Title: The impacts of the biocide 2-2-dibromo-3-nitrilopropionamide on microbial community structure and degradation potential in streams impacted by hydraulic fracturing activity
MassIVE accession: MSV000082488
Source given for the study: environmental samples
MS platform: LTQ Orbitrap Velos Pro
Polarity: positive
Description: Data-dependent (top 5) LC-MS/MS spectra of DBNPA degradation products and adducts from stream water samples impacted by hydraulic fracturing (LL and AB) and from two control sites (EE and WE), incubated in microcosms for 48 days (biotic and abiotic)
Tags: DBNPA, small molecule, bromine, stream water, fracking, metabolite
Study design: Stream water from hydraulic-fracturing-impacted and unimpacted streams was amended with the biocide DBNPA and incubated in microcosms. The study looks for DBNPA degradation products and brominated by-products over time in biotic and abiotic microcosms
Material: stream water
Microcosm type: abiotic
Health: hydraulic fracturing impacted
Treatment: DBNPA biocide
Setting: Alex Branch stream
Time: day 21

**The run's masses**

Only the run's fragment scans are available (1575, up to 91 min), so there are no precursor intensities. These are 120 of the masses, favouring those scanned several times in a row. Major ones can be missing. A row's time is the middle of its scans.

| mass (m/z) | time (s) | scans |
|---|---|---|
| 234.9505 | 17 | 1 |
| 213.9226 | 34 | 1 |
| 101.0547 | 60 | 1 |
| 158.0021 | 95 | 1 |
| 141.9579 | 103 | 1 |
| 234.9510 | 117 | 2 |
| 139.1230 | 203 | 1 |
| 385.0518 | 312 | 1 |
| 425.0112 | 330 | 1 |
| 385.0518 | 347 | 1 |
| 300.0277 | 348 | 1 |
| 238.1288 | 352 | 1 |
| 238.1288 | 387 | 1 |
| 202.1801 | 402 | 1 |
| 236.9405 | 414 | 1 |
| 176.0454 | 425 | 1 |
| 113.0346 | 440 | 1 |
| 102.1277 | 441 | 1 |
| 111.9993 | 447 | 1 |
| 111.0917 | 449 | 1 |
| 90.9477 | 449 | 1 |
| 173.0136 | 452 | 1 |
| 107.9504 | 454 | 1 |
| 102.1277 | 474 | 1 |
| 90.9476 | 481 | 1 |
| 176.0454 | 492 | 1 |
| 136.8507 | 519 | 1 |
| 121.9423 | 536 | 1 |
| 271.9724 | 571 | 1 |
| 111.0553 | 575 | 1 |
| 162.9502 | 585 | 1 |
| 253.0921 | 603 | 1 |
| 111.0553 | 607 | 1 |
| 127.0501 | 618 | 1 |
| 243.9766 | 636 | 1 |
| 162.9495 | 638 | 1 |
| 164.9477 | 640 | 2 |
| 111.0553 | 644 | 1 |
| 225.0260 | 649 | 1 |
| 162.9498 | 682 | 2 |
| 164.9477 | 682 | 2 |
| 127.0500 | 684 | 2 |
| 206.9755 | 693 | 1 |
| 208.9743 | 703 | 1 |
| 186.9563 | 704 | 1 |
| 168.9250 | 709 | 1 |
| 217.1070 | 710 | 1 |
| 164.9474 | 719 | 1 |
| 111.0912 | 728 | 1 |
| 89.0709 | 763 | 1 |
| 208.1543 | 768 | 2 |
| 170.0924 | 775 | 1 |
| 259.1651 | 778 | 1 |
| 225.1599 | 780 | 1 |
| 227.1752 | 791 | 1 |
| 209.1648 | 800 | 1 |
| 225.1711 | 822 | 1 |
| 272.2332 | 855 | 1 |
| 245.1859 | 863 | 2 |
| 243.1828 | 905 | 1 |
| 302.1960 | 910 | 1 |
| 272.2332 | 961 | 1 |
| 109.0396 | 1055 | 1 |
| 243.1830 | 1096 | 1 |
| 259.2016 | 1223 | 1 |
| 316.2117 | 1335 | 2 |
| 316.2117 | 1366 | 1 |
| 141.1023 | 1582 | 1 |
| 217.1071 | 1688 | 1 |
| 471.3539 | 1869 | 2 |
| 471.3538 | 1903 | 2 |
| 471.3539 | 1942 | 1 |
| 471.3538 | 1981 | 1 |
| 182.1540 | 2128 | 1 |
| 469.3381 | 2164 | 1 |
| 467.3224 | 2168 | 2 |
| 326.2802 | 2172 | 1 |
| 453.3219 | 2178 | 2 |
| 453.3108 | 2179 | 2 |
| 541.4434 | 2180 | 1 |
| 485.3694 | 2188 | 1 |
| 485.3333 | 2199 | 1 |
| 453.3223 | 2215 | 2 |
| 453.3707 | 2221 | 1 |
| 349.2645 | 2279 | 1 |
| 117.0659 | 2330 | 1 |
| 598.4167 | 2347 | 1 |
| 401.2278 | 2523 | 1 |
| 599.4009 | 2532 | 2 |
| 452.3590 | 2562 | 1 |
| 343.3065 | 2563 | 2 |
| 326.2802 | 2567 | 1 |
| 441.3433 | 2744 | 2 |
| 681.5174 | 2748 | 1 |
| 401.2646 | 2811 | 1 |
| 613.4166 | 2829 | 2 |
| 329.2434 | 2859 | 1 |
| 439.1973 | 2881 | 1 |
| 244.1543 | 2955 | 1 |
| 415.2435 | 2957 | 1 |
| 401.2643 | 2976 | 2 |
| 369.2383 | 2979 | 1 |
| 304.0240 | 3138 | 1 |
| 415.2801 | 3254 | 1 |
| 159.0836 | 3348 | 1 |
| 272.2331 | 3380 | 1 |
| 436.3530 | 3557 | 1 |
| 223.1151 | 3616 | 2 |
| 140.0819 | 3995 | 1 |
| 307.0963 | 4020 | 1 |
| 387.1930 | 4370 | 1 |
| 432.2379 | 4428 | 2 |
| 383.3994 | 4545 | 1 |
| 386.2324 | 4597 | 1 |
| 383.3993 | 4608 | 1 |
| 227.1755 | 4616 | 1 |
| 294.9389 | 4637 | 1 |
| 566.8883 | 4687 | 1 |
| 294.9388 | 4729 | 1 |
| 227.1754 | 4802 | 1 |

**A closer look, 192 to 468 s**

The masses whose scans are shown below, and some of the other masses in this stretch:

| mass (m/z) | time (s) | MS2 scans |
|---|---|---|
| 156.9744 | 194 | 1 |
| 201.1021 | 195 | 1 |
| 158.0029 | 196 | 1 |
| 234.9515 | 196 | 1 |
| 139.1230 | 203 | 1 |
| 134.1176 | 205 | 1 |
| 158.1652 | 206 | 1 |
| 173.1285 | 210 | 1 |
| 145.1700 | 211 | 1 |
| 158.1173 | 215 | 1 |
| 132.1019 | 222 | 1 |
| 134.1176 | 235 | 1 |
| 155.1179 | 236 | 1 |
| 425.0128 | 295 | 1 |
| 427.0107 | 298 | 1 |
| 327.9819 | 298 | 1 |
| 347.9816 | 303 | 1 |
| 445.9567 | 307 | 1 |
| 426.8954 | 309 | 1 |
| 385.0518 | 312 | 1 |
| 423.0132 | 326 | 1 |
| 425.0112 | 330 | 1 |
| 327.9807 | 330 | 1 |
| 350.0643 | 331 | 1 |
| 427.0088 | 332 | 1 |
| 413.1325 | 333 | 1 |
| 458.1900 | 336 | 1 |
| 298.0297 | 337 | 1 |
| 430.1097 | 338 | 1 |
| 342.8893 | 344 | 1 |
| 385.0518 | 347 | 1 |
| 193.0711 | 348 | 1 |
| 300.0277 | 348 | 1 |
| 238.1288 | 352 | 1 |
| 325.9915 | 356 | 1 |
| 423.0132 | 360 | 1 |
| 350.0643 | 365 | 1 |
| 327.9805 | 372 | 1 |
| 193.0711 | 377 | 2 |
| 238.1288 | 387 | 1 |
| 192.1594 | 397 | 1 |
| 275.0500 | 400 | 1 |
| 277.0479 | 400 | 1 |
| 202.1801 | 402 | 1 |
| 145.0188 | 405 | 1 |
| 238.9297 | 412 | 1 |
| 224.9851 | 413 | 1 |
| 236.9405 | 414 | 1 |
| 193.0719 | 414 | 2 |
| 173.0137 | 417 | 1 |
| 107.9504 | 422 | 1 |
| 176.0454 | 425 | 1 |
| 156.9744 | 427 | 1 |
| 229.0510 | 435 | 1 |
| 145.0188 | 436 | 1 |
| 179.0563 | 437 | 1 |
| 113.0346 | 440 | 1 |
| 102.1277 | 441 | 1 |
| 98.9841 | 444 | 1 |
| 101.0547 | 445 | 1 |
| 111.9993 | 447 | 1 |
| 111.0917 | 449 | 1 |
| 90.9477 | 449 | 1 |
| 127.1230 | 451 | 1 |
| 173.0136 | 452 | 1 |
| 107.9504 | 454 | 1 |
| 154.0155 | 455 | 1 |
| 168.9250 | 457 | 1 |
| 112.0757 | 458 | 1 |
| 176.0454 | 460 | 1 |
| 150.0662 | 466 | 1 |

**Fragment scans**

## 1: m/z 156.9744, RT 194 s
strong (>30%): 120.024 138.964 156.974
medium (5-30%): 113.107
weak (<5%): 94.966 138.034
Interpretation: Neutral losses: H2O to 138.964.

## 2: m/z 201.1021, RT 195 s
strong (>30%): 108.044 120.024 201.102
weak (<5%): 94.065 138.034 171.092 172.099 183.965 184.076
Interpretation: [M+H]+ of C12H12N2O: 4,4`-Oxydianiline, Nc1ccc(Oc2ccc(N)cc2)cc1.
Peak assignments: m/z 201.102 precursor | m/z 184.076 C12H10NO+ loss of NH3 | m/z 108.044 C6H6NO+ (*Oc1ccc(N)cc1)
Chance of each structure for C12H12N2O [M+H]+: 0.91 4,4`-Oxydianiline, Nc1ccc(Oc2ccc(N)cc2)cc1 | 0.09 not listed

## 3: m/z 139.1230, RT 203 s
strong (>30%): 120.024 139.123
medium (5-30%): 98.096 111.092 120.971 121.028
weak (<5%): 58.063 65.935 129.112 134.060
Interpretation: Ion formula probably C8H15N2+. A better scan would help confirm this. Much of the strong signal is not assigned to this ion.

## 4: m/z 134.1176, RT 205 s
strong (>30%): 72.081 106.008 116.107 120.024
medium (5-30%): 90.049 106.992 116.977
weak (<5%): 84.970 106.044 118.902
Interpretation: Likely formula C6H15NO2 ([M+H]+, ion C6H16NO2+).
Peak assignments: m/z 116.107 C6H14NO+ loss of H2O | m/z 72.081 C4H10N+ loss of C2H6O2
Chance of each structure for C6H15NO2 [M+H]+: 0.09 Ethyl diethanolamine, CCN(CCO)CCO | 0.06 2-(propylamino)propane-1,1-diol, CCCNC(C)C(O)O | 0.05 3-(3-hydroxypropylamino)propan-1-ol, OCCCNCCCO | 0.04 1-(3-hydroxypropylamino)propan-2-ol, CC(O)CNCCCO (in silico) | 0.04 Diisopropanolamine, CC(O)CNCC(C)O | 0.72 not listed

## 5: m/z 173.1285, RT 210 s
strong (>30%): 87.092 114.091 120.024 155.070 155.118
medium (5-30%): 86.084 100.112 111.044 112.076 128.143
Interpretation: Neutral losses: H2O to 155.118. Fragments with one fitting formula: 100.112 C6H14N+, 87.092 C4H11N2+.

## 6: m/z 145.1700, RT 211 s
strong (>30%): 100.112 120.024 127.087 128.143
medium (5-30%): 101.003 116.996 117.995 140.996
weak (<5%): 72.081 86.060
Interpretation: Ion formula probably C8H21N2+. The call may need more than this one scan.
Peak assignments: m/z 128.143 C8H18N+ loss of NH3 | m/z 100.112 C6H14N+ loss of C2H7N

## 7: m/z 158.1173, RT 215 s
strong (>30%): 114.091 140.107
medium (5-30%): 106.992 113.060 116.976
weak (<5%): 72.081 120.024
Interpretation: Likely formula C8H15NO2 ([M+H]+, ion C8H16NO2+).
Peak assignments: m/z 140.107 C8H14NO+ loss of H2O | m/z 114.091 C6H12NO+ loss of C2H4O | m/z 113.060 C6H9O2+ loss of C2H7N

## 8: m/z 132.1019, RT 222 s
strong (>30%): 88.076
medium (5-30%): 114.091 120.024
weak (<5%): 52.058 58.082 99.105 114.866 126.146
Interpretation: Likely formula C6H13NO2 ([M+H]+, ion C6H14NO2+).
Peak assignments: m/z 114.091 C6H12NO+ loss of H2O | m/z 88.076 C4H10NO+ loss of C2H4O
Chance of each structure for C6H13NO2 [M+H]+: 0.41 4-(2-Hydroxyethyl)morpholine, OCCN1CCOCC1 | 0.59 not listed

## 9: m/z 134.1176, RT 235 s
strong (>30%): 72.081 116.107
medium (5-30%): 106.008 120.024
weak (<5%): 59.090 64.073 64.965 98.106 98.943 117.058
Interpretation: Ion formula probably C6H16NO2+. The call may need more than this one scan.
Peak assignments: m/z 116.107 C6H14NO+ loss of H2O | m/z 72.081 C4H10N+ loss of C2H6O2

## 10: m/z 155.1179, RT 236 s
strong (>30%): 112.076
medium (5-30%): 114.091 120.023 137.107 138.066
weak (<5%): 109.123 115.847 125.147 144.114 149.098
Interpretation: Ion formula probably C8H15N2O+. The call may need more than this one scan.
Peak assignments: m/z 137.107 C8H13N2+ loss of H2O | m/z 114.091 C6H12NO+ loss of C2H3N | m/z 112.076 C6H10NO+ loss of C2H5N

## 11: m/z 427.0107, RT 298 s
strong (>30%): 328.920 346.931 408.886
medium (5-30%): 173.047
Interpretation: Likely inorganic or metal-containing ion.

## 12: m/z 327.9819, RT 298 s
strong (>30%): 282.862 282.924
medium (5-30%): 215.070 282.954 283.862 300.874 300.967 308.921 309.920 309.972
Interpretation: Likely inorganic or metal-containing ion.

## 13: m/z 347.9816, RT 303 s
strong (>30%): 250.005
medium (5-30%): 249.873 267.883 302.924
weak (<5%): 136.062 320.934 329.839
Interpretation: Neutral losses: C2H7N to 302.924, H3PO4 to 250.005.

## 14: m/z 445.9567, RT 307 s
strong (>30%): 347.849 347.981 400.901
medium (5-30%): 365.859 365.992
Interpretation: Likely inorganic or metal-containing ion.

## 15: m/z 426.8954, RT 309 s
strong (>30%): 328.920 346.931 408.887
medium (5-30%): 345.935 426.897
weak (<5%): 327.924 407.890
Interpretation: Likely inorganic or metal-containing ion.

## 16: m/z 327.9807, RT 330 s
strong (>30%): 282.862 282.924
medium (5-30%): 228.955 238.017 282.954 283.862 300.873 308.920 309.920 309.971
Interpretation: Likely inorganic or metal-containing ion.

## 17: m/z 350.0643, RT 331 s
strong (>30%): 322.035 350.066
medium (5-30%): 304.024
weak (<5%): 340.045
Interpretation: Neutral losses: C2H4 to 322.035, C2H6O to 304.024. Tentative formulas, best first: C11H16N3O8S+, score 0.13; C19H12NO6+, score 0.11.

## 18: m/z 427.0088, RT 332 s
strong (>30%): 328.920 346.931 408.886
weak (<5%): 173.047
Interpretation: Likely inorganic or metal-containing ion.

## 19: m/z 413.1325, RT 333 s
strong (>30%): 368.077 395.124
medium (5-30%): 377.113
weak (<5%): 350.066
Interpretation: Neutral losses: H2O to 395.124, 2 H2O to 377.113, C2H7N to 368.077. Tentative formulas, best first: C21H21N2O7+, score 0.38.

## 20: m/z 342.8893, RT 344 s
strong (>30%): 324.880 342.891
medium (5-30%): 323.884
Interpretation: Likely inorganic or metal-containing ion.

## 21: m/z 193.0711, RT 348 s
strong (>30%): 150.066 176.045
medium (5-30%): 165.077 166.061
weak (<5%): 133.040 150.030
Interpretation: Likely formula C8H8N4O2 ([M+H]+, ion C8H9N4O2+).
Peak assignments: m/z 176.045 C8H6N3O2+ loss of NH3 | m/z 166.061 C7H8N3O2+ loss of HCN | m/z 165.077 C7H9N4O+ loss of CO | m/z 150.066 C7H8N3O+ loss of HNCO

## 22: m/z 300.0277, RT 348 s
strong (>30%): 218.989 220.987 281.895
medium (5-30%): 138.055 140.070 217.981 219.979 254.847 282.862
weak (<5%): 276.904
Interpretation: Likely inorganic or metal-containing ion.

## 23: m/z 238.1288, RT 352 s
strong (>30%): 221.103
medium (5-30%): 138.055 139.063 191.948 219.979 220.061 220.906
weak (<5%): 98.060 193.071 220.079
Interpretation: Neutral losses: NH3 to 221.103. Tentative formulas, best first: C9H20NO6+, score 0.37.

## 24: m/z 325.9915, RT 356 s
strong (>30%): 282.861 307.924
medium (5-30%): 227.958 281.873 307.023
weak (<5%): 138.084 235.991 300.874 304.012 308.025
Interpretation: Likely inorganic or metal-containing ion.

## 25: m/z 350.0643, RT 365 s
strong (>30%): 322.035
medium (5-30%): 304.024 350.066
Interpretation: Neutral losses: C2H4 to 322.035, C2H6O to 304.024. Tentative formulas, best first: C19H12NO6+, score 0.14.

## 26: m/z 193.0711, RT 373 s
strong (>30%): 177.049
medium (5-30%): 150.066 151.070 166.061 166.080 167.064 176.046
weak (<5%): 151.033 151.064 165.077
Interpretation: The ion is C8H9N4O2+. A better scan would help confirm this. Much of the strong signal is not assigned to this ion.

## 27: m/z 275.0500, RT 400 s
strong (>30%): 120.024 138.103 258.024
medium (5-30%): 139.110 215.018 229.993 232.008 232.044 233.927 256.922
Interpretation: Neutral losses: NH3 to 258.024, HNCO to 232.044, C2H7N to 229.993.

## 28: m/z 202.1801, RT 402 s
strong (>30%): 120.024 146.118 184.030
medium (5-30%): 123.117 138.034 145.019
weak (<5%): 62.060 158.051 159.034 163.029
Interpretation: Likely formula C11H23NO2 ([M+H]+, ion C11H24NO2+). Much of the strong signal is not assigned to this ion.

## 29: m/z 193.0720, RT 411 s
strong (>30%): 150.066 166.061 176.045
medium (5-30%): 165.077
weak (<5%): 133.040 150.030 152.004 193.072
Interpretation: Likely formula C8H8N4O2 ([M+H]+, ion C8H9N4O2+).
Peak assignments: m/z 193.072 precursor | m/z 176.045 C8H6N3O2+ loss of NH3 | m/z 166.061 C7H8N3O2+ loss of HCN | m/z 165.077 C7H9N4O+ loss of CO | m/z 150.066 C7H8N3O+ loss of HNCO

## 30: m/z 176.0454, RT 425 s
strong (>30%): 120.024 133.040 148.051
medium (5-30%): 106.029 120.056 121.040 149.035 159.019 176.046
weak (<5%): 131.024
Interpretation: Likely formula C8H5N3O2 ([M+H]+, ion C8H6N3O2+).
Peak assignments: m/z 149.035 C7H5N2O2+ loss of HCN | m/z 148.051 C7H6N3O+ loss of CO | m/z 133.040 C7H5N2O+ loss of HNCO | m/z 121.040 C6H5N2O+ loss of C2HNO | m/z 120.056 C6H6N3+ loss of C2O2 | m/z 106.029 C6H4NO+ loss of C2H2N2O
Chance of each structure for C8H5N3O2 [M+H]+: 0.11 Nocarsin A, O=c1[nH]c(=O)n2ccc3ccn1c32 | 0.89 not listed

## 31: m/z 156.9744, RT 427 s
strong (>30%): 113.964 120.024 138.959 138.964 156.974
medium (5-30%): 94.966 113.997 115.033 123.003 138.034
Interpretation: Likely inorganic or metal-containing ion.

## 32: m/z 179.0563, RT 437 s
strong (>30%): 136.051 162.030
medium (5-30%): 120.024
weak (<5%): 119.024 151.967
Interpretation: Likely formula C7H6N4O2 ([M+H]+, ion C7H7N4O2+).
Peak assignments: m/z 162.030 C7H4N3O2+ loss of NH3 | m/z 136.051 C6H6N3O+ loss of HNCO

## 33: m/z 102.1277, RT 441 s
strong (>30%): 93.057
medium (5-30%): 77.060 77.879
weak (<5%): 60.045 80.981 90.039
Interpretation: The ion is C6H16N+. Much of the strong signal is not assigned to this ion.

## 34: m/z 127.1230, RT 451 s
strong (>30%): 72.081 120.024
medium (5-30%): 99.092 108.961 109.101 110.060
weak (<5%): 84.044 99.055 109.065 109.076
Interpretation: Likely formula C7H14N2 ([M+H]+, ion C7H15N2+). Much of the strong signal is not assigned to this ion.

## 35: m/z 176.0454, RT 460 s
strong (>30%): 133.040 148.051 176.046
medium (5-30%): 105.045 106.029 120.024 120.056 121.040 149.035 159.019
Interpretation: The ion is C8H6N3O2+.
Peak assignments: m/z 176.046 precursor | m/z 149.035 C7H5N2O2+ loss of HCN | m/z 148.051 C7H6N3O+ loss of CO | m/z 133.040 C7H5N2O+ loss of HNCO | m/z 121.040 C6H5N2O+ loss of C2HNO | m/z 120.056 C6H6N3+ loss of C2O2 | m/z 106.029 C6H4NO+ loss of C2H2N2O | m/z 105.045 C6H5N2+ loss of C2HNO2

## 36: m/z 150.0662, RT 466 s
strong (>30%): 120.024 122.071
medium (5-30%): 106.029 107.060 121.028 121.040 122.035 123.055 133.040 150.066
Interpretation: Likely formula C7H7N3O ([M+H]+, ion C7H8N3O+).
Peak assignments: m/z 150.066 precursor | m/z 133.040 C7H5N2O+ loss of NH3 | m/z 123.055 C6H7N2O+ loss of HCN | m/z 122.071 C6H8N3+ loss of CO | m/z 122.035 C5H4N3O+ loss of C2H4 | m/z 121.040 C6H5N2O+ loss of CH3N | m/z 107.060 C6H7N2+ loss of HNCO | m/z 106.029 C6H4NO+ loss of CH4N2

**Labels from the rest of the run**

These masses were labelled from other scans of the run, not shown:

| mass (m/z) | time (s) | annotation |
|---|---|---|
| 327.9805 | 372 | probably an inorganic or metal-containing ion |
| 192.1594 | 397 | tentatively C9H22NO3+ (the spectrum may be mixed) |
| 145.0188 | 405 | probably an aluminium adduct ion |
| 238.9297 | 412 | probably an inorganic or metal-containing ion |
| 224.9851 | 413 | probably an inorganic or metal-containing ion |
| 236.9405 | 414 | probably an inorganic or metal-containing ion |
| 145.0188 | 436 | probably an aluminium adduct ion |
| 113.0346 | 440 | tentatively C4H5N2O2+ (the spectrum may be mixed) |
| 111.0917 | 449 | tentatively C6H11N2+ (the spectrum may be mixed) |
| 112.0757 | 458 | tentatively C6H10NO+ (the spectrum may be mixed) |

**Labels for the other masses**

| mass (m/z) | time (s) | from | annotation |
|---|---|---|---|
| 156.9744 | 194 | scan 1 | not assigned |
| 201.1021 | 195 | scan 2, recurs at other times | 4,4`-Oxydianiline, C12H12N2O [M+H]+, usually a lab contaminant (perhaps background, or a peak's tail) |
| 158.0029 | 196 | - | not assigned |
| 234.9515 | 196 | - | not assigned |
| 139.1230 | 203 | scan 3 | tentatively C8H15N2+ (the spectrum may be mixed) |
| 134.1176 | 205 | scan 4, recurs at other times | probably C6H15NO2 [M+H]+ (perhaps background, or a peak's tail) |
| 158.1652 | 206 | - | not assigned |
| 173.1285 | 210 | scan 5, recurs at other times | not assigned (perhaps background, or a peak's tail) |
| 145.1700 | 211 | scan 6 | tentatively C8H21N2+ |
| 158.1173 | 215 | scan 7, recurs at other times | probably C8H15NO2 [M+H]+ (perhaps background, or a peak's tail) |
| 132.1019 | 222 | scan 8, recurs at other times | probably C6H13NO2 [M+H]+ (perhaps background, or a peak's tail) |
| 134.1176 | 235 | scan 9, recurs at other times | tentatively C6H16NO2+ (perhaps background, or a peak's tail) |
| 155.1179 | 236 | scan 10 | tentatively C8H15N2O+ |
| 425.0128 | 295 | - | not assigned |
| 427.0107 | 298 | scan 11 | probably an inorganic or metal-containing ion |
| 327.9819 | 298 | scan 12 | probably an inorganic or metal-containing ion |
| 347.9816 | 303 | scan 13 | not assigned |
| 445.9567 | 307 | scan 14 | probably an inorganic or metal-containing ion |
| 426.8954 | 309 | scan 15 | probably an inorganic or metal-containing ion |
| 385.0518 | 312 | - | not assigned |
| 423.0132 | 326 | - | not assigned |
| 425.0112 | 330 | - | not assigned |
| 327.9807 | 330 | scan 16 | probably an inorganic or metal-containing ion |
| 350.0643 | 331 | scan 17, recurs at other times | not assigned (perhaps background, or a peak's tail) |
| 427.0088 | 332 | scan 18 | probably an inorganic or metal-containing ion |
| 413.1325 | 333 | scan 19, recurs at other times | not assigned (perhaps background, or a peak's tail) |
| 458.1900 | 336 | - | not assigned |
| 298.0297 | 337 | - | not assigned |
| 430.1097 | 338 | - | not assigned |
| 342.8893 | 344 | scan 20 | probably an inorganic or metal-containing ion |
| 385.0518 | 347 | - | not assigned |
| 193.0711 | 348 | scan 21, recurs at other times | probably C8H8N4O2 [M+H]+ (perhaps background, or a peak's tail) |
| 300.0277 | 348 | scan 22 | probably an inorganic or metal-containing ion |
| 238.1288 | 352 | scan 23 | not assigned |
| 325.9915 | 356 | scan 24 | probably an inorganic or metal-containing ion |
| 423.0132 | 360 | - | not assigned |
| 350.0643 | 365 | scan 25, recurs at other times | not assigned (perhaps background, or a peak's tail) |
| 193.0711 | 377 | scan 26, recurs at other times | probably C8H9N4O2+ (the spectrum may be mixed) (perhaps background, or a peak's tail) |
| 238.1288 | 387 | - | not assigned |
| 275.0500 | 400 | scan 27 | not assigned |
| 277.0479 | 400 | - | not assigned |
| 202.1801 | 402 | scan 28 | probably C11H23NO2 [M+H]+ (the spectrum may be mixed) |
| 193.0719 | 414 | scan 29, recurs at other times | probably C8H8N4O2 [M+H]+ (perhaps background, or a peak's tail) |
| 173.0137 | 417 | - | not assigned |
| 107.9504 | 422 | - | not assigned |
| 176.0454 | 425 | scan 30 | probably C8H5N3O2 [M+H]+ |
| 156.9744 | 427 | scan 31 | probably an inorganic or metal-containing ion |
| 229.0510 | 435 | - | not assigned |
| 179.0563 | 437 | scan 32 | probably C7H6N4O2 [M+H]+ |
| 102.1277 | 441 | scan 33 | probably C6H16N+ (the spectrum may be mixed) |
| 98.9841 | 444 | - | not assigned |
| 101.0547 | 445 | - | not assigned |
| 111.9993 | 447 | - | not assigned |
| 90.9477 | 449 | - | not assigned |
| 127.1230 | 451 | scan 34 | probably C7H14N2 [M+H]+ (the spectrum may be mixed) |
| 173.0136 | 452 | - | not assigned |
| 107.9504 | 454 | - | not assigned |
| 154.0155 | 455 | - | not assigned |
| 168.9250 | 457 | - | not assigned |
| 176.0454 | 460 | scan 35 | C8H6N3O2+ |
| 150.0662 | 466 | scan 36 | probably C7H7N3O [M+H]+ |